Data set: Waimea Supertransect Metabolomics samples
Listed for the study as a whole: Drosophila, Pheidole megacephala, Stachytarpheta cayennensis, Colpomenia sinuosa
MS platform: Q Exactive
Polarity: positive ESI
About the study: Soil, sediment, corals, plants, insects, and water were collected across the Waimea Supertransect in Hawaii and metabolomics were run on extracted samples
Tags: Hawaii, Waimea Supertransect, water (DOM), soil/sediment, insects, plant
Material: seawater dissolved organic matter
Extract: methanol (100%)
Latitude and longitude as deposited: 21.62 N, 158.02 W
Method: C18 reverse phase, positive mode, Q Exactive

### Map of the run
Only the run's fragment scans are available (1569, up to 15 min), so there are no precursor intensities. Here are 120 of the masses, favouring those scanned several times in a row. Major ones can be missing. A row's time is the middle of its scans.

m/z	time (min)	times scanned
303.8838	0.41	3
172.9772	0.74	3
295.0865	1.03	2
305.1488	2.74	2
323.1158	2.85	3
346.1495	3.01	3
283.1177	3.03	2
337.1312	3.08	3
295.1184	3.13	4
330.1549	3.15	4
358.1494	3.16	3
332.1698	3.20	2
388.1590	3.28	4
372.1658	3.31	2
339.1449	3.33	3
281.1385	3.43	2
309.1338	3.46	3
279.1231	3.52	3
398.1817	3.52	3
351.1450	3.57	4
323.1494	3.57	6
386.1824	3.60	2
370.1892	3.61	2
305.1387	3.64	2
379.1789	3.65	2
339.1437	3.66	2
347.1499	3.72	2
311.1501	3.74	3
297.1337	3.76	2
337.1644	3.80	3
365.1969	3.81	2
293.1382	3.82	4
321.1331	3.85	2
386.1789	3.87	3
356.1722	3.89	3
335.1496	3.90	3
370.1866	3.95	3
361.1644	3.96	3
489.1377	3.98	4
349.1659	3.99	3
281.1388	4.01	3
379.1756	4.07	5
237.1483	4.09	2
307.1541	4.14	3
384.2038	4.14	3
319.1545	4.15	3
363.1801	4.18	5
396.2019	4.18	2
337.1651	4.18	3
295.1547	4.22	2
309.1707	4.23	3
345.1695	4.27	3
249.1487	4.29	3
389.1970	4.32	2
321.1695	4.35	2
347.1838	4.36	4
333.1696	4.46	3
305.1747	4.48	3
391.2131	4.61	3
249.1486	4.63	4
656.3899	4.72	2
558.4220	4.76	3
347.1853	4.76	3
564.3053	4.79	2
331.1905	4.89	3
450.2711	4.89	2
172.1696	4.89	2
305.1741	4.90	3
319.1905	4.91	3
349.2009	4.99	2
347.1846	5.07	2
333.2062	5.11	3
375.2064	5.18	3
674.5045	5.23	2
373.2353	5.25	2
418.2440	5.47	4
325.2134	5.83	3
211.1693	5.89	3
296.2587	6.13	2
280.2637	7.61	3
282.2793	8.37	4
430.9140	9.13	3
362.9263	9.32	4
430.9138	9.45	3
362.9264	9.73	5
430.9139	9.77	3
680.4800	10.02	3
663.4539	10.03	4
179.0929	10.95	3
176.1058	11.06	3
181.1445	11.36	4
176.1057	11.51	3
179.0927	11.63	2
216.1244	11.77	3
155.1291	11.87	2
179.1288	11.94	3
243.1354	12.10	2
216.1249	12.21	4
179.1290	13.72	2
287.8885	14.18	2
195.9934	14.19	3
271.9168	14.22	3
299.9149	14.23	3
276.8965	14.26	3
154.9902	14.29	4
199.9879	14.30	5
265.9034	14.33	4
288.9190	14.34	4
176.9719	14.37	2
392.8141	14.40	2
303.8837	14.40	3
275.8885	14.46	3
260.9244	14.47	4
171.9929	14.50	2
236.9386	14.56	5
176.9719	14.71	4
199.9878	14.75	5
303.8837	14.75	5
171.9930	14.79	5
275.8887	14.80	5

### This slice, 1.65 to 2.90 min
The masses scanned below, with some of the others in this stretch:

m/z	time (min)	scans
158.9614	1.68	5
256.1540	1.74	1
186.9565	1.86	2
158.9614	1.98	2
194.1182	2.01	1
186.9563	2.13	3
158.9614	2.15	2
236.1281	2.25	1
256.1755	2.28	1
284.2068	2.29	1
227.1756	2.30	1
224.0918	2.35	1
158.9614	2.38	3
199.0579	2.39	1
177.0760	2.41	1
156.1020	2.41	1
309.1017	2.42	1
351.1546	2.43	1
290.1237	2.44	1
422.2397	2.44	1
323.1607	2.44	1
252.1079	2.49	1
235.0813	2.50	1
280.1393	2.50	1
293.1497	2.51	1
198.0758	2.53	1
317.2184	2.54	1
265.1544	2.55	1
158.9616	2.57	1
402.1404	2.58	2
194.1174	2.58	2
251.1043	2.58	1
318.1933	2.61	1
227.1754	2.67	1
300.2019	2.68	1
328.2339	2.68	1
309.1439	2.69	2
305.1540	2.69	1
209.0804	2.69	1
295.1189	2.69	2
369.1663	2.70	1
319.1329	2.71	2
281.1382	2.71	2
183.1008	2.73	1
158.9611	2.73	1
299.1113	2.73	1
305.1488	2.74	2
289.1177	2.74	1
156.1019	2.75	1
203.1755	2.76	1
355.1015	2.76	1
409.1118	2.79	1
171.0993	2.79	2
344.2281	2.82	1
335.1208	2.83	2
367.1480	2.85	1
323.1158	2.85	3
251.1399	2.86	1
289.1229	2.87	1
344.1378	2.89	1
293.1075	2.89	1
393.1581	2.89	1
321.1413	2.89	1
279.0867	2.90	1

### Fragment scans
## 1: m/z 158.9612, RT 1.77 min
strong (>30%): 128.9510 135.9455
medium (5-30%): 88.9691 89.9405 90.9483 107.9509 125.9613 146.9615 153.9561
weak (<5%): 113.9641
Reads as inorganic or metal-containing ion. (p = 0.80)

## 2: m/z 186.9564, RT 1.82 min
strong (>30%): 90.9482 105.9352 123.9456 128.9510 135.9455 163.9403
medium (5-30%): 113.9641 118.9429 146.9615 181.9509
Reads as inorganic or metal-containing ion. (p = 0.80)

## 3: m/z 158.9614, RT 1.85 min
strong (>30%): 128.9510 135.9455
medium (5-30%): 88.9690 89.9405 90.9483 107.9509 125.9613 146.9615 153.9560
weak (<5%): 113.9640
Reads as salt cluster ion. (p = 0.80)

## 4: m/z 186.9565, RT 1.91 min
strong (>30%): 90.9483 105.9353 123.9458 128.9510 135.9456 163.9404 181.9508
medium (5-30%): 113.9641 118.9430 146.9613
Reads as inorganic or metal-containing ion. (p = 0.80)

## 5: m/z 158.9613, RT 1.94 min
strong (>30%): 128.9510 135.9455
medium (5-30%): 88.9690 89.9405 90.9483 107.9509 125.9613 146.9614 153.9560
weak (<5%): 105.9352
Reads as salt cluster ion. (p = 0.80)

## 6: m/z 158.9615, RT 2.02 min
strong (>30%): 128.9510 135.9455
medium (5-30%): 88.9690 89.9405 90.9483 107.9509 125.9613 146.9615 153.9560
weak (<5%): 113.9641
Reads as salt cluster ion. (p = 0.80)

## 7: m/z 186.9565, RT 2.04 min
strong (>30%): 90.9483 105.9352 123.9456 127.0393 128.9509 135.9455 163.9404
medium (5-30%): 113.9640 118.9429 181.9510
Reads as inorganic or metal-containing ion. (p = 0.80)

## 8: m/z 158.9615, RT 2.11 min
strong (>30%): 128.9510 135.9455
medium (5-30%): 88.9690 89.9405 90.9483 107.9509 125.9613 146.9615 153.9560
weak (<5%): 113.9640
Reads as salt cluster ion. (p = 0.80)

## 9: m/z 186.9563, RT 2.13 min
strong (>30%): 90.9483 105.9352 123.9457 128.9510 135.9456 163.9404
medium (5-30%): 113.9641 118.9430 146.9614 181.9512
Reads as inorganic or metal-containing ion. (p = 0.80)

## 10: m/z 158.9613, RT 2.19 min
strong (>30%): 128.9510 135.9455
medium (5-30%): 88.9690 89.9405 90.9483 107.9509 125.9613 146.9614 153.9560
Reads as salt cluster ion. (p = 0.80)

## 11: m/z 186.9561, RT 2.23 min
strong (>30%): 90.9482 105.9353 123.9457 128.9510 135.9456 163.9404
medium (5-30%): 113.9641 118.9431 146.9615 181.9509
Reads as inorganic or metal-containing ion. (p = 0.80)

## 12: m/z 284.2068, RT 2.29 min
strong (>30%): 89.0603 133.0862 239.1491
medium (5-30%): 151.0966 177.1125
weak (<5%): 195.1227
[M+NH4]+ of C12H26O6; best candidate, uncertain: 3,6,9,12,15-Pentaoxaheptadecan-1-ol, CCOCCOCCOCCOCCOCCO. (p = 0.55). Class: Organooxygen compounds.
Peak assignments:
239.1491: C10H23O6+
195.1227: C8H19O5+
151.0966: C6H15O4+
133.0862: C6H13O3+
89.0603: C4H9O2+
Structure candidates for C12H26O6 [M+NH4]+, most likely first:
3,6,9,12,15-Pentaoxaheptadecan-1-ol, CCOCCOCCOCCOCCOCCO, p=0.55
something else, p=0.45

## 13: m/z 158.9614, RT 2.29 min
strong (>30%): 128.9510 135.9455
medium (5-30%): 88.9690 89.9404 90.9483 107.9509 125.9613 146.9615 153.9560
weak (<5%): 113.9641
Reads as salt cluster ion. (p = 0.80)

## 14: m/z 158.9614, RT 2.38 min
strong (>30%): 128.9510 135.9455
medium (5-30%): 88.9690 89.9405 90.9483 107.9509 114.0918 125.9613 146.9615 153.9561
Reads as salt cluster ion. (p = 0.80)

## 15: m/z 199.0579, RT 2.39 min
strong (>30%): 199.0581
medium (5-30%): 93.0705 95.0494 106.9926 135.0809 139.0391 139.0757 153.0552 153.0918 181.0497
The ion is C7H12NaO5+. This ion alone may not settle the call.

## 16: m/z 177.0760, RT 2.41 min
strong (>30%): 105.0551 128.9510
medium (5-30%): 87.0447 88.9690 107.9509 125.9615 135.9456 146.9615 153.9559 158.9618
Ion C7H13O5+, likely [M+H]+ of C7H12O5; structure open. (p = 0.86).
Peak assignments:
105.0551: C4H9O3+
87.0447: C4H7O2+
Structure candidates for C7H12O5 [M+H]+, most likely first:
2-(3-hydroxybutanoyloxy)propanoic acid, CC(O)CC(=O)OC(C)C(=O)O (in silico), p=0.08
(1-methoxy-1-oxopropan-2-yl) 2-hydroxypropanoate, COC(=O)C(C)OC(=O)C(C)O, p=0.07
3-(3-hydroxypropanoyloxy)butanoic acid, CC(CC(=O)O)OC(=O)CCO, p=0.06
3-(3-hydroxybutanoyloxy)propanoic acid, CC(O)CC(=O)OCCC(=O)O, p=0.04
something else, p=0.75

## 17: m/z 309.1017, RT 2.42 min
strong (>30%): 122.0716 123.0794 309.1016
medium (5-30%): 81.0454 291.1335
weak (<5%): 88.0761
Ion formula probably C13H17N4O3S+. (p = 0.66).
Peak assignments:
309.1016: C13H17N4O3S+ precursor
123.0794: C6H9N3+•
122.0716: C6H8N3+
88.0761: C4H10NO+
81.0454: C4H5N2+
Structure candidates, most likely first:
cycotiamine, CC(=C1CCOC(=O)S1)N(C=O)Cc1cnc(C)nc1N as [M+H]+, p=0.30
Cc1ncc(C[n+]2csc(CCOC(=O)O)c2C)c(N)n1 as [M]+ (in silico), p=0.06
something else, p=0.64

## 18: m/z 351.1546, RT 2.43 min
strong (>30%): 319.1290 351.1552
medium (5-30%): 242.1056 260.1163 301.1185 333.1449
Ion C17H23N2O6+, likely [M+H]+ of C17H22N2O6; structure open. (p = 0.87).
Peak assignments:
351.1552: C17H23N2O6+ precursor
333.1449: C17H21N2O5+
319.1290: C16H19N2O5+
301.1185: C16H17N2O4+

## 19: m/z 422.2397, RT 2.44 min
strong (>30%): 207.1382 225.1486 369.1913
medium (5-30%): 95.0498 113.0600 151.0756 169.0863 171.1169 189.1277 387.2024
Ion C19H36NO9+, likely [M+NH4]+ of C19H32O9; structure open. (p = 0.75).
Peak assignments:
387.2024: C19H31O8+
369.1913: C19H29O7+
225.1486: C13H21O3+
207.1382: C13H19O2+
189.1277: C13H17O+
171.1169: C13H15+
169.0863: C9H13O3+
151.0756: C9H11O2+
113.0600: C6H9O2+
95.0498: C6H7O+
Structure candidates for C19H32O9 [M+NH4]+, most likely first:
CC1=CCC2(O)C(C)(CC(O)C(OC3OC(CO)C(O)C(O)C3O)C2(C)C)O1, p=0.10
CC(O)C=C=C1C(C)(C)CC(O)C(OC2OC(CO)C(O)C(O)C2O)C1(C)O, p=0.04
Pisumionoside, CC(=O)C=CC1(O)C(C)(C)CC(OC2OC(CO)C(O)C(O)C2O)CC1(C)O, p=0.04
something else, p=0.82

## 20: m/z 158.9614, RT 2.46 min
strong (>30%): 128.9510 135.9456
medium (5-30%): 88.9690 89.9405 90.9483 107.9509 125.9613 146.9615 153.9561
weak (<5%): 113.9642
Reads as salt cluster ion. (p = 0.80)

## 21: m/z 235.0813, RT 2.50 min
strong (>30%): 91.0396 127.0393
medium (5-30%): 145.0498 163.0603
The ion is C9H15O7+. (p = 0.95).
Peak assignments:
163.0603: C6H11O5+
145.0498: C6H9O4+
127.0393: C6H7O3+
91.0396: C3H7O3+

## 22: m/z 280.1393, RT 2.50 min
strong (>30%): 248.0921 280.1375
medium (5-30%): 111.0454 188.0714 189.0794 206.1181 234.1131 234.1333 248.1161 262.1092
Small ions: 111.0454 C6H7O2+. Candidate ion formulas, none certain: C12H26NO2S2+, score 0.08.

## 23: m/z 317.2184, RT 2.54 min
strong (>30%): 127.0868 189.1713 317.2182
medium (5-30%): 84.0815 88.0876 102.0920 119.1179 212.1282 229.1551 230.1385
Candidate ion formulas, none certain: C14H29N4O4+, score 0.84. Top candidate: [M+H]+ of C14H28N4O4. Under C14H29N4O4+: fragments: 229.1551 C11H21N2O3+, 212.1282 C11H18NO3+, 189.1713 C8H21N4O+, 127.0868 C6H11N2O+, 119.1179 C5H15N2O+, 102.0920 C5H12NO+, 88.0876 C3H10N3+, 84.0815 C5H10N+.

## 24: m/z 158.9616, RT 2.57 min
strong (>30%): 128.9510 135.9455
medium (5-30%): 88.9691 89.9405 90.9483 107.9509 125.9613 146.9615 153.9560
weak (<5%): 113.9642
Reads as salt cluster ion. (p = 0.80)

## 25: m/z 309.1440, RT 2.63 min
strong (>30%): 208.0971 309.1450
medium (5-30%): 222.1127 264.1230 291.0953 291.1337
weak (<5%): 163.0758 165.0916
Ion formula probably C15H21N2O5+. This scan alone may not settle the call. (p = 0.65).
Peak assignments:
309.1450: C15H21N2O5+ precursor
291.1337: C15H19N2O4+
264.1230: C14H18NO4+
222.1127: C12H16NO3+
208.0971: C11H14NO3+
165.0916: C10H13O2+
163.0758: C10H11O2+

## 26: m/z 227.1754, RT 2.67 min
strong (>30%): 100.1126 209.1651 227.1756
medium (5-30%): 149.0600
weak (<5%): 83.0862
[M+H]+ of C12H22N2O2; best candidate, uncertain: 1,8-diazacyclotetradecane-2,7-dione, O=C1CCCCC(=O)NCCCCCCN1. (p = 0.61).
Peak assignments:
227.1756: C12H23N2O2+ precursor
209.1651: C12H21N2O+
100.1126: C6H14N+
83.0862: C6H11+
Structure candidates for C12H22N2O2 [M+H]+, most likely first:
1,8-diazacyclotetradecane-2,7-dione, O=C1CCCCC(=O)NCCCCCCN1, p=0.61
something else, p=0.39

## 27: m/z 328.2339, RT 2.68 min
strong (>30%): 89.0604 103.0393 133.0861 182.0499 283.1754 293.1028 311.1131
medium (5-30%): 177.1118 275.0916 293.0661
The ion is C14H34NO7+. This scan alone may not settle the call.

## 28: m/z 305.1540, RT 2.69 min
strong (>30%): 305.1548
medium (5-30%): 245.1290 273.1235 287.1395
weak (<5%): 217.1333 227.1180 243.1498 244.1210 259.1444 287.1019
Not annotated.

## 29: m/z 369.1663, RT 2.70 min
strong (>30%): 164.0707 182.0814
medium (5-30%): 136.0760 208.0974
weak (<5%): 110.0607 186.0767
Candidate ion formulas, none certain: C17H25N2O7+, score 0.71. Top candidate: [M+H]+ of C17H24N2O7. Under C17H25N2O7+: assigned ions: 208.0974 C11H14NO3+, 186.0767 C8H12NO4+, 182.0814 C9H12NO3+, 164.0707 C9H10NO2+, 136.0760 C8H10NO+, 110.0607 C6H8NO+.

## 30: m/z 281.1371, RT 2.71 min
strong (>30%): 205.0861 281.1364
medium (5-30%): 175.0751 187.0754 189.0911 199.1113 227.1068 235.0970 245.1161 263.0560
Neutral losses: 2 H2O to 245.1161, C2H6O to 235.0970, 3 H2O to 227.1068. Candidate ion formulas, none certain: C15H21O5+, score 0.13. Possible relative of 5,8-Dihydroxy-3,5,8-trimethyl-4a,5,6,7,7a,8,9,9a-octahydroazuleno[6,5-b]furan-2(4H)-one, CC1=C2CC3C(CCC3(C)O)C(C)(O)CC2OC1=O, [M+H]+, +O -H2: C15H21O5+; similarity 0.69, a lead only.

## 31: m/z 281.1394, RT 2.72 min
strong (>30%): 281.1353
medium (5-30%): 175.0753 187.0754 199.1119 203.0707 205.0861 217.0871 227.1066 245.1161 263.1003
Candidate ion formulas, none certain: C15H21O5+, score 0.73. Top candidate: [M+H]+ of C15H20O5. Under C15H21O5+: assigned ions: 227.1066 C15H15O2+, 217.0871 C13H13O3+, 205.0861 C12H13O3+, 203.0707 C12H11O3+, 199.1119 C14H15O+, 187.0754 C12H11O2+, 175.0753 C11H11O2+. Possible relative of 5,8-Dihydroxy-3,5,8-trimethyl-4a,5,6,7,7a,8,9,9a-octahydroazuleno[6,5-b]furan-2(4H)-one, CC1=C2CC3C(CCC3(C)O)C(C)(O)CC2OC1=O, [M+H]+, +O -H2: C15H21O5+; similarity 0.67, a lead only.

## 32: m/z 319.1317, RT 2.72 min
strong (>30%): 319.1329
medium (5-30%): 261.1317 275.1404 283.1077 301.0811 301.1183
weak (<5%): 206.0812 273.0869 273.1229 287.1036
No annotation.

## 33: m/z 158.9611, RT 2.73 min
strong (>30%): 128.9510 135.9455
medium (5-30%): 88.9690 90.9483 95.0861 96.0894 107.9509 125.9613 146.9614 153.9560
Reads as inorganic or metal-containing ion. (p = 0.80)

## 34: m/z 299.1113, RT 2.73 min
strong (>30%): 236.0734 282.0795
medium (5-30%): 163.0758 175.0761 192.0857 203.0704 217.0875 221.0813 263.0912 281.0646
Neutral losses: 2 H2O to 263.0912.

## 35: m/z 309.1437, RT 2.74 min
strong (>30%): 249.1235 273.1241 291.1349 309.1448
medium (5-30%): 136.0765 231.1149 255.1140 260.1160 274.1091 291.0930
Ion formula probably C15H21N2O5+. This scan alone may not settle the call. (p = 0.76).
Peak assignments:
309.1448: C15H21N2O5+ precursor
291.1349: C15H19N2O4+
274.1091: C15H16NO4+
273.1241: C15H17N2O3+
260.1160: C14H16N2O3+•
255.1140: C15H15N2O2+
249.1235: C13H17N2O3+
231.1149: C13H15N2O2+
136.0765: C8H10NO+

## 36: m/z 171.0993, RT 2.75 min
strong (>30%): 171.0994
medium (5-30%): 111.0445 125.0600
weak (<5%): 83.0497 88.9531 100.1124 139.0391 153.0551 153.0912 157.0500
Not annotated.

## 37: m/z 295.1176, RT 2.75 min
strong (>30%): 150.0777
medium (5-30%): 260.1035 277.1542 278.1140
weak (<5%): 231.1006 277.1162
Ion formula probably C15H19O6+. This scan alone may not settle the call. Some main peaks are unassigned, so the spectrum may be mixed.

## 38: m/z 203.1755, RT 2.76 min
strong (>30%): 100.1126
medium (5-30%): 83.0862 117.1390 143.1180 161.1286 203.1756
Ion C10H23N2O2+, likely [M+H]+ of C10H22N2O2; structure open. (p = 0.98). Class: Carboxylic acids and derivatives.
Peak assignments:
203.1756: C10H23N2O2+ precursor
161.1286: C7H17N2O2+
143.1180: C7H15N2O+
117.1390: C6H17N2+
100.1126: C6H14N+
83.0862: C6H11+
Structure candidates for C10H22N2O2 [M+H]+, most likely first:
propan-2-yl N-(6-aminohexyl)carbamate, CC(C)OC(=O)NCCCCCCN, p=0.34
something else, p=0.66

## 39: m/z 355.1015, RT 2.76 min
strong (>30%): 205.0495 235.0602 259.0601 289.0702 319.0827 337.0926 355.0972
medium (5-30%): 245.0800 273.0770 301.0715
Formula C16H18O9, ion [M+H]+. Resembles Isobiflorin (Cc1cc(=O)c2c(O)cc(O)c(C3OC(CO)C(O)C(O)C3O)c2o1) but not peak for peak; possibly an isomer. Compound class: Organic oxygen compounds > Organooxygen compounds.
Peak assignments:
337.0926: C16H17O8+
319.0827: C16H15O7+
301.0715: C16H13O6+
289.0702: C15H13O6+
273.0770: C15H13O5+
259.0601: C14H11O5+
235.0602: C12H11O5+
205.0495: C11H9O4+

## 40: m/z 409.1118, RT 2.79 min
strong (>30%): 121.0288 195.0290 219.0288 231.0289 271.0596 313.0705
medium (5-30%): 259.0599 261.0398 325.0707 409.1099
C19H20O10, [M+H]+: 1,5-anhydro-1-[2,4,6-trihydroxy-3-(4-hydroxybenzoyl)phenyl]-d-glucitol or an isomer (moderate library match). O=C(c1ccc(O)cc1)c1c(O)cc(O)c(C2OC(CO)C(O)C(O)C2O)c1O. Class: Organooxygen compounds.
Peak assignments:
409.1099: C19H21O10+ precursor
325.0707: C18H13O6+
313.0705: C17H13O6+
271.0596: C15H11O5+
261.0398: C13H9O6+
259.0599: C14H11O5+
231.0289: C12H7O5+
219.0288: C11H7O5+
195.0290: C9H7O5+
121.0288: C7H5O2+

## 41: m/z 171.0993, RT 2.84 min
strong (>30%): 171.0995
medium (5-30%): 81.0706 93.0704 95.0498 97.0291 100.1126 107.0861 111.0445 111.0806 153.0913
Small ions: 97.0291 C5H5O2+, 95.0498 C6H7O+.

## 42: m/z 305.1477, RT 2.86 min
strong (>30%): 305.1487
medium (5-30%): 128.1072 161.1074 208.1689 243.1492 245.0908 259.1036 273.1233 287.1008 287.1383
Ion formula probably C14H22N2NaO4+. (p = 0.60).
Peak assignments:
305.1487: C14H22N2NaO4+ precursor
287.1383: C14H20N2NaO3+
273.1233: C13H18N2NaO3+
245.0908: C11H14N2NaO3+
243.1492: C13H20N2NaO+
161.1074: C10H13N2+
128.1072: C7H14NO+

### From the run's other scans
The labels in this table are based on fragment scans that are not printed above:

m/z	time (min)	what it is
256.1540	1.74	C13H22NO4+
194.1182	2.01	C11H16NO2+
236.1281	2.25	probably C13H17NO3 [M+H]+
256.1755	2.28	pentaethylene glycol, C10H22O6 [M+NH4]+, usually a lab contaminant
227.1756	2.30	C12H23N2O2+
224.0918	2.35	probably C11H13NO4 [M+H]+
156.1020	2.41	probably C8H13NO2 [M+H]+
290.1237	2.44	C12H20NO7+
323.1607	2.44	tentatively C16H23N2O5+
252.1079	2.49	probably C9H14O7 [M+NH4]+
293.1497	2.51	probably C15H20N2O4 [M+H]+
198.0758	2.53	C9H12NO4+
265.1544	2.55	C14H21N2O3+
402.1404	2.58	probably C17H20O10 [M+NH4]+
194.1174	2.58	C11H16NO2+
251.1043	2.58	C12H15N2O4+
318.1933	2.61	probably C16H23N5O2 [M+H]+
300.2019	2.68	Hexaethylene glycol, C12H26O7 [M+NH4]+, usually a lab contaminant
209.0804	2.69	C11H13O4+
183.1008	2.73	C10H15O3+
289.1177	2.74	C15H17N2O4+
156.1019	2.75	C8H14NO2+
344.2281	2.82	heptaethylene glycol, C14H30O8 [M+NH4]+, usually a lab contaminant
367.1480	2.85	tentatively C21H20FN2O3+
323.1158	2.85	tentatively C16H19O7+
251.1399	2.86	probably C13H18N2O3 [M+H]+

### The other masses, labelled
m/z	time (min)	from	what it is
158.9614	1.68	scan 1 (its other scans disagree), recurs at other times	probably an inorganic or metal-containing ion (perhaps background, or a peak's tail)
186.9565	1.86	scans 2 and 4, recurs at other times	probably an inorganic or metal-containing ion (perhaps background, or a peak's tail)
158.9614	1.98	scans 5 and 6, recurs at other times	probably a salt cluster ion (perhaps background, or a peak's tail)
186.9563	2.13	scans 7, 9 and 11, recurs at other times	probably an inorganic or metal-containing ion (perhaps background, or a peak's tail)
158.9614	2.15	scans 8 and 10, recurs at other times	probably a salt cluster ion (perhaps background, or a peak's tail)
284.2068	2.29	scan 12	tentatively 3,6,9,12,15-Pentaoxaheptadecan-1-ol, C12H26O6 [M+NH4]+, usually a lab contaminant
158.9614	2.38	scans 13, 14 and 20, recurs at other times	probably a salt cluster ion (perhaps background, or a peak's tail)
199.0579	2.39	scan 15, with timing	probably [M+Na]+ of the molecule that gives 177.0760 (C7H12O5)
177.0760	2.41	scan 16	probably C7H12O5 [M+H]+
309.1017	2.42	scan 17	tentatively C13H17N4O3S+
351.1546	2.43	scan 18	probably C17H22N2O6 [M+H]+
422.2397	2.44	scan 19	probably C19H32O9 [M+NH4]+
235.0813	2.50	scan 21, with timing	probably [M+H]+ of the molecule that gives 252.1079 (C9H14O7)
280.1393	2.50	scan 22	unlabelled
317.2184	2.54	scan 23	unlabelled
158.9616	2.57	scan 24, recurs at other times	probably a salt cluster ion (perhaps background, or a peak's tail)
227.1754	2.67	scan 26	tentatively 1,8-diazacyclotetradecane-2,7-dione, C12H22N2O2 [M+H]+, usually a lab contaminant
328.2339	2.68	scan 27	probably C14H34NO7+
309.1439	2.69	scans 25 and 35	tentatively C15H21N2O5+
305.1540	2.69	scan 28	unlabelled
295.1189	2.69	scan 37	tentatively C15H19O6+ (the spectrum may be mixed)
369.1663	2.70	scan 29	unlabelled
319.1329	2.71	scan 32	unlabelled
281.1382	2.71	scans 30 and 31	unlabelled
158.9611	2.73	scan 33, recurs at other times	probably an inorganic or metal-containing ion (perhaps background, or a peak's tail)
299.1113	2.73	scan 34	unlabelled
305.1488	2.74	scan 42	tentatively C14H22N2NaO4+
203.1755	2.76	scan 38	probably C10H22N2O2 [M+H]+
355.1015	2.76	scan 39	tentatively Isobiflorin or an isomer, C16H18O9 [M+H]+
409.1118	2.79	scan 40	tentatively 1,5-anhydro-1-[2,4,6-trihydroxy-3-(4-hydroxybenzoyl)phenyl]-d-glucitol or an isomer, C19H20O10 [M+H]+
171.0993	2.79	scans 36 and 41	unlabelled
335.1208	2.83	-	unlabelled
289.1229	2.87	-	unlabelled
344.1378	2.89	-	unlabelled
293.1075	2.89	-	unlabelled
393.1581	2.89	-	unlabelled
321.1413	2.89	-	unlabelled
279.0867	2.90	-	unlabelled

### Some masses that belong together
- At 2.41 min, 2 masses probably come from one molecule, C7H12O5: 177.0760 [M+H]+ and 199.0579 [M+Na]+.
- At 2.49 min, 2 masses probably come from one molecule, C9H14O7: 252.1079 [M+NH4]+ and 235.0813 [M+H]+.